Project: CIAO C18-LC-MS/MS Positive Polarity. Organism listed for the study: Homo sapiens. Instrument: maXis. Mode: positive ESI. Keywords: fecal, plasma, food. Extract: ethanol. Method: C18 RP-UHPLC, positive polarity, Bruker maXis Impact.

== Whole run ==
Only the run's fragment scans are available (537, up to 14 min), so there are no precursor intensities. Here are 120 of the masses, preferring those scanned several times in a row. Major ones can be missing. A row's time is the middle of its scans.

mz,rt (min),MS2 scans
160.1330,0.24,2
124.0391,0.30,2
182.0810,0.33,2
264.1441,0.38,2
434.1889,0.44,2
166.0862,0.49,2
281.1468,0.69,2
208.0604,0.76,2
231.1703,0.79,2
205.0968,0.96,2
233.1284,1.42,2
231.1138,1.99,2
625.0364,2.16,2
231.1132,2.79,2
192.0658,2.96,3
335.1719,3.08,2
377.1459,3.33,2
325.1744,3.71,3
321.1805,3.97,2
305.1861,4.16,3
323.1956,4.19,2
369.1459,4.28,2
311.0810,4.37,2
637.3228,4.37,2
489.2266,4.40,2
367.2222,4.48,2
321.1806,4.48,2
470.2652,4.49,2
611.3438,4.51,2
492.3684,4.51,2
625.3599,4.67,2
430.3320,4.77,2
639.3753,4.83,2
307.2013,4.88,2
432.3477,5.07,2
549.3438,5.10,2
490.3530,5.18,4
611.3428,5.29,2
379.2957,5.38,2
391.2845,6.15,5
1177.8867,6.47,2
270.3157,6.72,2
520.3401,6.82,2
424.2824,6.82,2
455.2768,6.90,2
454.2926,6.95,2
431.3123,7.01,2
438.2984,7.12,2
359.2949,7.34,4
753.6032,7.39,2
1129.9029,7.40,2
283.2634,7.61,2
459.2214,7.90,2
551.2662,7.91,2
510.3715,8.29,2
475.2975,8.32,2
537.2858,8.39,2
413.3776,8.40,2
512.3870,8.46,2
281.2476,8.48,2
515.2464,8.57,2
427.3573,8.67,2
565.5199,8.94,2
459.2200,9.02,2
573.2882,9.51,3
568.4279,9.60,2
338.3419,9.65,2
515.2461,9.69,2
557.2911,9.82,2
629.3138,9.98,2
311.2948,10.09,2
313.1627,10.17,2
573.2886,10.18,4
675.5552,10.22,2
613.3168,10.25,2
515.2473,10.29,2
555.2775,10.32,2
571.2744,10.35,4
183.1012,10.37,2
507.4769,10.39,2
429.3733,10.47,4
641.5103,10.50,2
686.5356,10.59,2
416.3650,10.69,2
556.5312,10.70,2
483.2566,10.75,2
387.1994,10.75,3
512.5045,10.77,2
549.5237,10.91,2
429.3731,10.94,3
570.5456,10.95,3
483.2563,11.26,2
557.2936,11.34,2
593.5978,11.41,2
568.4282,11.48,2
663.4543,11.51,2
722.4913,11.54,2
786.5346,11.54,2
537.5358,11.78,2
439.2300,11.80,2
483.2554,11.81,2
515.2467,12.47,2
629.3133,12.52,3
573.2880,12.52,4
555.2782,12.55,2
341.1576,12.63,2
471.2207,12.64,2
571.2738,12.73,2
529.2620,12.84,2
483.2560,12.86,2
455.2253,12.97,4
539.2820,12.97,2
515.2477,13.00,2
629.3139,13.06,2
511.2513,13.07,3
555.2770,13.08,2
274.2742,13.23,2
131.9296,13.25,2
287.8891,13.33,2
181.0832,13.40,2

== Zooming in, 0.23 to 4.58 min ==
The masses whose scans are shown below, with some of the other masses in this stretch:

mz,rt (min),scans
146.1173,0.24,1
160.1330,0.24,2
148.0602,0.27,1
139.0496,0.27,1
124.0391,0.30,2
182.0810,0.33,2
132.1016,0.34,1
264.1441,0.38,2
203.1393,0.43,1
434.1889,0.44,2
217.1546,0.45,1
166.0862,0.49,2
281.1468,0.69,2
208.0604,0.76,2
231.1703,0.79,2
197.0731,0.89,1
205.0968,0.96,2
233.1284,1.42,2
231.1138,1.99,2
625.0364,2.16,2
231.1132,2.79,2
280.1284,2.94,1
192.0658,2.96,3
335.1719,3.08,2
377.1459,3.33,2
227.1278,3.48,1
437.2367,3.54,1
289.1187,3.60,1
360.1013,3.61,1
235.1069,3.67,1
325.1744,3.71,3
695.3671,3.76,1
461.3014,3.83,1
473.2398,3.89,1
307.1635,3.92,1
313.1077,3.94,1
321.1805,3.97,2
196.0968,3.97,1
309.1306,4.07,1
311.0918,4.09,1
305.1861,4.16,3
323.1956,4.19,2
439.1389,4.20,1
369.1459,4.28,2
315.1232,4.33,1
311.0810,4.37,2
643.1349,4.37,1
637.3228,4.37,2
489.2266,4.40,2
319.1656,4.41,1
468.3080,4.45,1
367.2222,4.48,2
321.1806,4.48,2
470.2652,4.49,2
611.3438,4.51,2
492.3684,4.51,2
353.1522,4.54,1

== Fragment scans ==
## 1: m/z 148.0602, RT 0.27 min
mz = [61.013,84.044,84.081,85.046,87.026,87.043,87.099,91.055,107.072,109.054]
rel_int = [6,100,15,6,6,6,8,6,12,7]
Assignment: Precursor loses CH2O2 + H2O to 84.044. Small ions: 84.044 C4H6NO+. Commonly read as 84.044 (glutamate or glutamine fragment), though other structures fit. Formula candidates: C5H10NO4+, score 0.37.

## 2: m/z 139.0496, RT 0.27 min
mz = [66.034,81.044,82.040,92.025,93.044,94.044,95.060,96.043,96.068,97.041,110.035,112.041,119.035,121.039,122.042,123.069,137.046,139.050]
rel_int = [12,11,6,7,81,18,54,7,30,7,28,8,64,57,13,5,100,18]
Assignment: [M+H]+ of C6H6N2O2, probably Urocanic acid, O=C(O)C=Cc1cnc[nH]1.

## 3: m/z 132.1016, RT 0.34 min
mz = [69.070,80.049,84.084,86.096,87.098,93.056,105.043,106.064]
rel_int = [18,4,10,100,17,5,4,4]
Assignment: [M+H]+ of C6H13NO2; a weak lead is Leucine, CC(C)CC(N)C(=O)O or something close to it. Likely class: Carboxylic acids and derivatives.
Fragment ions: 86.096: C5H12N+ loss of CH2O2; 80.049: C5H6N+; 69.070: C5H9+ loss of CH5NO2

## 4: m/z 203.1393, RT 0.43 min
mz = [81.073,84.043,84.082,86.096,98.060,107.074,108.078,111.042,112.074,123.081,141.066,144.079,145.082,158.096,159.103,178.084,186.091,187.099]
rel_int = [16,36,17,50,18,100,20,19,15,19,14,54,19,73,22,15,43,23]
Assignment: Ion formula C9H19N2O3+; adduct and structure open. This scan alone may not settle the call.

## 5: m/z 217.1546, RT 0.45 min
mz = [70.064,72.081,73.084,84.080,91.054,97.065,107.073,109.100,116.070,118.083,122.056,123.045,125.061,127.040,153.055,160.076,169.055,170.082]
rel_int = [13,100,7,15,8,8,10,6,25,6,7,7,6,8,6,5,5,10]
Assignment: Ion C10H21N2O3+, likely [M+H]+ of C10H20N2O3; structure open. This scan alone may not settle the call.
Fragment ions: 116.070: C5H10NO2+ loss of C5H11NO; 109.100: C8H13+ loss of C2H8N2O3; 97.065: C6H9O+ loss of C4H12N2O2; 91.054: C7H7+; 84.080: C5H10N+ loss of C5H11NO3; 72.081: C4H10N+ loss of C6H11NO3; 70.064: C4H8N+ loss of C6H13NO3
Chance of each structure for C10H20N2O3 [M+H]+: Valylvaline, CC(C)C(N)C(=O)NC(C(=O)O)C(C)C: 0.20; something else: 0.80

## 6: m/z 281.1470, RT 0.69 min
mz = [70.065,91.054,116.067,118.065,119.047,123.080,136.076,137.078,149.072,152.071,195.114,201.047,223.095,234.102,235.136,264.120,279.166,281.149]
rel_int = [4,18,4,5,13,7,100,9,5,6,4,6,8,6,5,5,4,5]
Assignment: Best ion formula, uncertain: C14H21N2O4+.
Fragment ions: 281.149: C14H21N2O4+ precursor; 152.071: C8H10NO2+ loss of C6H11NO2; 149.072: C8H9N2O+ loss of C6H12O3; 136.076: C8H10NO+ loss of C6H11NO3; 118.065: C8H8N+ loss of C6H13NO4; 91.054: C7H7+ loss of C7H14N2O4; 70.065: C4H8N+

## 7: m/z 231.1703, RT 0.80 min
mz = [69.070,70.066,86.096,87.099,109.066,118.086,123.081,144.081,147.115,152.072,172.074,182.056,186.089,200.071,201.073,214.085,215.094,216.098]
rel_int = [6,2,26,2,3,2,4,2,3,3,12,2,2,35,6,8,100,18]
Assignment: Ion formula C11H23N2O3+; adduct and structure open. This scan alone may not settle the call. Much of the strong signal is not assigned to this ion.

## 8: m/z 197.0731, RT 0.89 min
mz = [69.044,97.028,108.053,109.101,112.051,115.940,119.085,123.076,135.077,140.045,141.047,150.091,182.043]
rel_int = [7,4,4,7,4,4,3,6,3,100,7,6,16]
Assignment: Small ions: 150.091 C9H12NO+, 109.101 C8H13+, 69.044 C3H5N2+.

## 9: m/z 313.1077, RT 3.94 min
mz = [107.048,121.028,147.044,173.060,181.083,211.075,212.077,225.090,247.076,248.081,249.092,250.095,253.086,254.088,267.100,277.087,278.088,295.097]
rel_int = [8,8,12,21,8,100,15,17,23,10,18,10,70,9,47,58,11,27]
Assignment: Ion C18H17O5+, likely [M+H]+ of C18H16O5; structure open.
Fragment ions: 295.097: C18H15O4+ loss of H2O; 267.100: C17H15O3+ loss of CH2O2; 253.086: C16H13O3+ loss of C2H4O2; 225.090: C15H13O2+ loss of C3H4O3; 211.075: C14H11O2+ loss of C4H6O3; 173.060: C11H9O2+ loss of C7H8O3; 147.044: C9H7O2+ loss of C9H10O3; 121.028: C7H5O2+ loss of C11H12O3

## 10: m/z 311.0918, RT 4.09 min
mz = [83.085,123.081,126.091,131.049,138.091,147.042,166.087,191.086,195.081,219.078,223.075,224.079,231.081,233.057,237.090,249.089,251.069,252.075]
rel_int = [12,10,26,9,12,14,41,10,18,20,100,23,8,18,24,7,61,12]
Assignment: Best ion formula, uncertain: C18H15O5+. This spectrum alone may not be enough to confirm it.
Fragment ions: 251.069: C16H11O3+ loss of C2H4O2; 237.090: C16H13O2+ loss of C2H2O3; 231.081: C17H11O+ loss of CH4O4; 223.075: C15H11O2+ loss of C3H4O3; 195.081: C14H11O+ loss of C4H4O4; 131.049: C9H7O+ loss of C9H8O4

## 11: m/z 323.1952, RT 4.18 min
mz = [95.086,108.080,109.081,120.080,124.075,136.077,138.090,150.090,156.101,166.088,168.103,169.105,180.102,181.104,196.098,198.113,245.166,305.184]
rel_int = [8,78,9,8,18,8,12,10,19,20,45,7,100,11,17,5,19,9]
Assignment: Best ion formula, uncertain: C17H27N2O4+.
Fragment ions: 198.113: C10H16NO3+ loss of C7H11NO; 180.102: C10H14NO2+ loss of C7H13NO2; 156.101: C8H14NO2+ loss of C9H13NO2; 150.090: C9H12NO+ loss of C8H15NO3; 124.075: C7H10NO+ loss of C10H17NO3; 120.080: C8H10N+; 108.080: C7H10N+; 95.086: C7H11+

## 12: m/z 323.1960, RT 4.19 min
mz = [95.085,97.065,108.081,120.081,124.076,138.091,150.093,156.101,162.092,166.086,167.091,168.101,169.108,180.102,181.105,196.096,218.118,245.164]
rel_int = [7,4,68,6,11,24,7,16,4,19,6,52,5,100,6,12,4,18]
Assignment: Best ion formula, uncertain: C17H27N2O4+.
Fragment ions: 245.164: C15H21N2O+ loss of C2H6O3; 196.096: C10H14NO3+ loss of C7H13NO; 180.102: C10H14NO2+ loss of C7H13NO2; 168.101: C9H14NO2+ loss of C8H13NO2; 166.086: C9H12NO2+ loss of C8H15NO2; 138.091: C8H12NO+ loss of C9H15NO3; 124.076: C7H10NO+ loss of C10H17NO3; 120.081: C8H10N+; 108.081: C7H10N+; 97.065: C6H9O+; 95.085: C7H11+

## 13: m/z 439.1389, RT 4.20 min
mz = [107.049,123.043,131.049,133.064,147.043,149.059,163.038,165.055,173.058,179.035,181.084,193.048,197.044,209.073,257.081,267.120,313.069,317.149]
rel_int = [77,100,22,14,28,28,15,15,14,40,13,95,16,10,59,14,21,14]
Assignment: Ion C24H23O8+, likely [M+H]+ of C24H22O8; structure open.
Fragment ions: 257.081: C15H13O4+ loss of C9H10O4; 197.044: C9H9O5+; 193.048: C10H9O4+; 179.035: C9H7O4+; 165.055: C9H9O3+; 163.038: C9H7O3+; 149.059: C9H9O2+; 147.043: C9H7O2+; 133.064: C9H9O+; 131.049: C9H7O+; 107.049: C7H7O+

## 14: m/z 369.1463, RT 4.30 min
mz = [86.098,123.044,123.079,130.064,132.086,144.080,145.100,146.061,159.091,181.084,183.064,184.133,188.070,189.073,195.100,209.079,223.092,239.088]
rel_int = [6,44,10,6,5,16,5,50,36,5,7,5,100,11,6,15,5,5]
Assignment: Small ions: 159.091 C10H11N2+, 144.080 C10H10N+. Commonly read as 159.091 (tryptophan immonium), though other structures fit.

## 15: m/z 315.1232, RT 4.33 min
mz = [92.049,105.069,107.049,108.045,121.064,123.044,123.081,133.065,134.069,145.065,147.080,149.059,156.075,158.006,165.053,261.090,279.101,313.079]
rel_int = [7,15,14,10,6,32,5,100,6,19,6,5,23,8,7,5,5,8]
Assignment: Ion C18H19O5+, likely [M+H]+ of C18H18O5; structure open. Likely class: Furanoid lignans.
Fragment ions: 279.101: C18H15O3+ loss of 2 H2O; 149.059: C9H9O2+ loss of C9H10O3; 147.080: C10H11O+ loss of C8H8O4; 145.065: C10H9O+ loss of C8H10O4; 133.065: C9H9O+ loss of C9H10O4; 121.064: C8H9O+ loss of C10H10O4; 107.049: C7H7O+; 105.069: C8H9+
Chance of each structure for C18H18O5 [M+H]+: 5-Hydroxyenterolactone, O=C1OCC(Cc2cccc(O)c2)C1Cc1cc(O)cc(O)c1: 0.26; 4'-Hydroxyenterolactone, O=C1OCC(Cc2ccc(O)c(O)c2)C1Cc1cccc(O)c1: 0.10; 4-Hydroxyenterolactone, O=C1OCC(Cc2cccc(O)c2)C1Cc1ccc(O)c(O)c1: 0.08; 6'-Hydroxyenterolactone, O=C1OCC(Cc2cc(O)ccc2O)C1Cc1cccc(O)c1: 0.04; 6-Hydroxyenterolactone, O=C1OCC(Cc2cccc(O)c2)C1Cc1cc(O)ccc1O: 0.04; something else: 0.48

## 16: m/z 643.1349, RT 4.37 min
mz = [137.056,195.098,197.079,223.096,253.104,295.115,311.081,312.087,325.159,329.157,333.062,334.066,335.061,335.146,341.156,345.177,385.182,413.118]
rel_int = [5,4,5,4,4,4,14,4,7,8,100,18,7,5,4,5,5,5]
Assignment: Best ion formula, uncertain: C24H28N8NaO8S2+. This scan alone may not settle the call.

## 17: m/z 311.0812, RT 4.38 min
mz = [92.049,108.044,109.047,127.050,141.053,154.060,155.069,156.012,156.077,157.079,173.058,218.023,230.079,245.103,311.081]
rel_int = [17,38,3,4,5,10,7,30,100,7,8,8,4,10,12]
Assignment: [M+H]+ of C12H14N4O4S, probably Sulfadimethoxine, COc1cc(NS(=O)(=O)c2ccc(N)cc2)nc(OC)n1. Likely class: Benzene and substituted derivatives.
Fragment ions: 311.081: C12H15N4O4S+ precursor; 245.103: C12H13N4O2+ loss of H2O2S; 218.023: C6H8N3O4S+ from *S(=O)(=O)Nc1cc(OC)nc(OC)n1; 156.077: C6H10N3O2+ from *Nc1cc(OC)nc(OC)n1; 156.012: C6H6NO2S+ from *S(=O)(=O)c1ccc(N)cc1; 154.060: C6H8N3O2+ from *Nc1cc(OC)nc(OC)n1; 108.044: C6H6NO+; 92.049: C6H6N+ from *c1ccc(N)cc1
Chance of each structure for C12H14N4O4S [M+H]+: Sulfadimethoxine, COc1cc(NS(=O)(=O)c2ccc(N)cc2)nc(OC)n1: 0.79; sulphamoprine, COc1cc(OC)nc(NS(=O)(=O)c2ccc(N)cc2)n1: 0.09; Sulfadoxine, COc1ncnc(NS(=O)(=O)c2ccc(N)cc2)c1OC: 0.05; something else: 0.07

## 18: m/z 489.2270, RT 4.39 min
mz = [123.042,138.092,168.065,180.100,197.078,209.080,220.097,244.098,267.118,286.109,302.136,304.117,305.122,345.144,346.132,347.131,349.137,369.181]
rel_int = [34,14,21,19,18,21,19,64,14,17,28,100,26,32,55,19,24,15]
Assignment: Small ions: 168.065 C8H10NO3+.

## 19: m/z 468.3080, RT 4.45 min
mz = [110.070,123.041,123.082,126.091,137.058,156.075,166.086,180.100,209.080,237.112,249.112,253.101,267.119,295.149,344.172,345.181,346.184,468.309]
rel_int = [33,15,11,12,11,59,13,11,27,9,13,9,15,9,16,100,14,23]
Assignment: Best ion formula, uncertain: C24H42N3O6+. This scan alone may not settle the call.

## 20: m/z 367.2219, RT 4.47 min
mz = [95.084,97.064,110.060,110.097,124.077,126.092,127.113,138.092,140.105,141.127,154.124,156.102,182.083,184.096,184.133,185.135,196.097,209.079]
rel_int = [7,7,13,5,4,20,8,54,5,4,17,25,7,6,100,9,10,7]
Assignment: Ion C19H31N2O5+, likely [M+H]+ of C19H30N2O5; structure open. This scan alone may not settle the call.
Fragment ions: 196.097: C10H14NO3+ loss of C9H17NO2; 184.133: C10H18NO2+ loss of C9H13NO3; 184.096: C9H14NO3+ loss of C10H17NO2; 156.102: C8H14NO2+; 141.127: C9H17O+; 138.092: C8H12NO+; 126.092: C7H12NO+; 110.060: C6H8NO+; 97.064: C6H9O+

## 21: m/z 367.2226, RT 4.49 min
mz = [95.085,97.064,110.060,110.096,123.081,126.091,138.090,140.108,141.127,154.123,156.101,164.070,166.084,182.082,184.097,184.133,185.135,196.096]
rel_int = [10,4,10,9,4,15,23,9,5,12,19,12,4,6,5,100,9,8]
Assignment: Ion C19H31N2O5+, likely [M+H]+ of C19H30N2O5; structure open. This scan alone may not settle the call.
Fragment ions: 196.096: C10H14NO3+ loss of C9H17NO2; 184.133: C10H18NO2+ loss of C9H13NO3; 184.097: C9H14NO3+ loss of C10H17NO2; 164.070: C9H10NO2+; 156.101: C8H14NO2+; 154.123: C9H16NO+; 141.127: C9H17O+; 138.090: C8H12NO+; 126.091: C7H12NO+; 110.096: C7H12N+; 110.060: C6H8NO+; 97.064: C6H9O+; 95.085: C7H11+

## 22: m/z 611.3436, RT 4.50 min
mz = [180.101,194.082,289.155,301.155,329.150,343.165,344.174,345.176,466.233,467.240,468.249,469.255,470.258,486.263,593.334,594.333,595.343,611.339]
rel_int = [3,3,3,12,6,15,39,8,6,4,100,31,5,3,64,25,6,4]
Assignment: Ion C33H47N4O7+, likely [M+H]+ of C33H46N4O7; structure open.

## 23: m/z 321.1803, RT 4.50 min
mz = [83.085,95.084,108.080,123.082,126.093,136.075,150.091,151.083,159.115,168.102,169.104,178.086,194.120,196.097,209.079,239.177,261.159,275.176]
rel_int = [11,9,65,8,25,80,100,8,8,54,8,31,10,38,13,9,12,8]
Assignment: Ion C17H25N2O4+, likely [M+H]+ of C17H24N2O4; structure open.
Fragment ions: 261.159: C15H21N2O2+ loss of C2H4O2; 196.097: C10H14NO3+ loss of C7H11NO; 178.086: C10H12NO2+ loss of C7H13NO2; 168.102: C9H14NO2+ loss of C8H11NO2; 150.091: C9H12NO+ loss of C8H13NO3; 136.075: C8H10NO+ loss of C9H15NO3; 108.080: C7H10N+; 95.084: C7H11+; 83.085: C6H11+

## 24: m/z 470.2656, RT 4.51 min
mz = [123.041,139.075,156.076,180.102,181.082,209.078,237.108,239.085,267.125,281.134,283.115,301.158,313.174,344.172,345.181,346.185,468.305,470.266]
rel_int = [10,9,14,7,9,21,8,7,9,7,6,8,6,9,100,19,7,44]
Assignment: Small ions: 156.076 C6H10N3O2+.

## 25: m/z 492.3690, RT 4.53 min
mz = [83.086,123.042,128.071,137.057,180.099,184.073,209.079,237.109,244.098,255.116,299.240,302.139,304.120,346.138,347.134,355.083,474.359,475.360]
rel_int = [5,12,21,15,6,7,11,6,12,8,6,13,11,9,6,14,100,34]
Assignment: Best ion formula, uncertain: C29H50NO5+.

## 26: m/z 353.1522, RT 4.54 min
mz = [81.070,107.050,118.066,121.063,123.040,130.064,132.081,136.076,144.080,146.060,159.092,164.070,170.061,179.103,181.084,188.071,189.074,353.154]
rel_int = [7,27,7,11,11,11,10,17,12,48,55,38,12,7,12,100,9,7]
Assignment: Small ions: 159.092 C10H11N2+, 132.081 C9H10N+. Commonly read as 159.092 (tryptophan immonium), though other structures fit.

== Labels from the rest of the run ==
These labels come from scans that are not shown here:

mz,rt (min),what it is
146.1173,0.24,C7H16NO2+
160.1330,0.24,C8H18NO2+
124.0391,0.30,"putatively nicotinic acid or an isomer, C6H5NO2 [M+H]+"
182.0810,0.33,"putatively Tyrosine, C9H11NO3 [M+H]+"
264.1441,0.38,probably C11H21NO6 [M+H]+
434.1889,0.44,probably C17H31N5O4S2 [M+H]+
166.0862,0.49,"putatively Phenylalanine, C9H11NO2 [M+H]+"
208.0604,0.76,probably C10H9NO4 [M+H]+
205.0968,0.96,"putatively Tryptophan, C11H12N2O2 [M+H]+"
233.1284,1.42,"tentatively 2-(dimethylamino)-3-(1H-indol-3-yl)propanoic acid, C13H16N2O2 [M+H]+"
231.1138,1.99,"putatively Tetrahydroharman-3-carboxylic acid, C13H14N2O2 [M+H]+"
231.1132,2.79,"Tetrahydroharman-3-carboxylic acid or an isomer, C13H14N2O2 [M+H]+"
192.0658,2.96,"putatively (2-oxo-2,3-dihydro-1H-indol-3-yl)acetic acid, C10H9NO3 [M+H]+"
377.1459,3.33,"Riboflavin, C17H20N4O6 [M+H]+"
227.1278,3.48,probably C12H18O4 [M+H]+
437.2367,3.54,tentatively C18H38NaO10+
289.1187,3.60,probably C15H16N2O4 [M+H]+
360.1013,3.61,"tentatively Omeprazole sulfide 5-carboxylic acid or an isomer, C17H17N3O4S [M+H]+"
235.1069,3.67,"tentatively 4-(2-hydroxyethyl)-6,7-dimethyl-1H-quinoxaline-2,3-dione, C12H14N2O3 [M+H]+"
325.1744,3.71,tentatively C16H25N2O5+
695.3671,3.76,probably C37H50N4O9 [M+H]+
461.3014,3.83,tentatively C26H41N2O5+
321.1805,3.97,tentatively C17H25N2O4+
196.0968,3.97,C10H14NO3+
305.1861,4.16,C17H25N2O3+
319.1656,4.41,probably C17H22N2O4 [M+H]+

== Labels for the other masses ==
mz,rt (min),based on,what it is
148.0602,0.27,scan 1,unknown
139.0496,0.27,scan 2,"likely Urocanic acid, C6H6N2O2 [M+H]+"
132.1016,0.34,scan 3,"tentatively Leucine or an isomer, C6H13NO2 [M+H]+"
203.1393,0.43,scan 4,probably C9H19N2O3+
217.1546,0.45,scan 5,probably C10H20N2O3 [M+H]+
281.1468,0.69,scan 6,tentatively C14H21N2O4+
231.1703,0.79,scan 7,probably C11H23N2O3+ (the spectrum may be mixed)
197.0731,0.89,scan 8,unknown
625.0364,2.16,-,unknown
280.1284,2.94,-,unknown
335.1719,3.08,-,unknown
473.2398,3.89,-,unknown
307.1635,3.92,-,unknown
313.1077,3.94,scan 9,probably C18H16O5 [M+H]+
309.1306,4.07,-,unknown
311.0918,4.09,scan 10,tentatively C18H15O5+
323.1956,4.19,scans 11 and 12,tentatively C17H27N2O4+
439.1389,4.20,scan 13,probably C24H22O8 [M+H]+
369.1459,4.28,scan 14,unknown
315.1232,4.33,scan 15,probably C18H18O5 [M+H]+
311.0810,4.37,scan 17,"likely Sulfadimethoxine, C12H14N4O4S [M+H]+, often an added standard"
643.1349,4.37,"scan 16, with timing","probably [2M+Na]+ of the molecule that gives 311.0810 (likely Sulfadimethoxine), often an added standard"
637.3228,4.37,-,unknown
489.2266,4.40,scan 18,unknown
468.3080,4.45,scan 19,tentatively C24H42N3O6+
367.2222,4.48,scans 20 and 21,probably C19H30N2O5 [M+H]+
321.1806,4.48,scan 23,probably C17H24N2O4 [M+H]+
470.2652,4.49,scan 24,unknown
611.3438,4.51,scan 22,probably C33H46N4O7 [M+H]+
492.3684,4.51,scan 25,tentatively C29H50NO5+
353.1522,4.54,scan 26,unknown

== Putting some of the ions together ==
- At 4.37 min, 2 masses probably come from one molecule, likely Sulfadimethoxine (C12H14N4O4S), often an added standard: 311.0810 [M+H]+ and 643.1349 [2M+Na]+.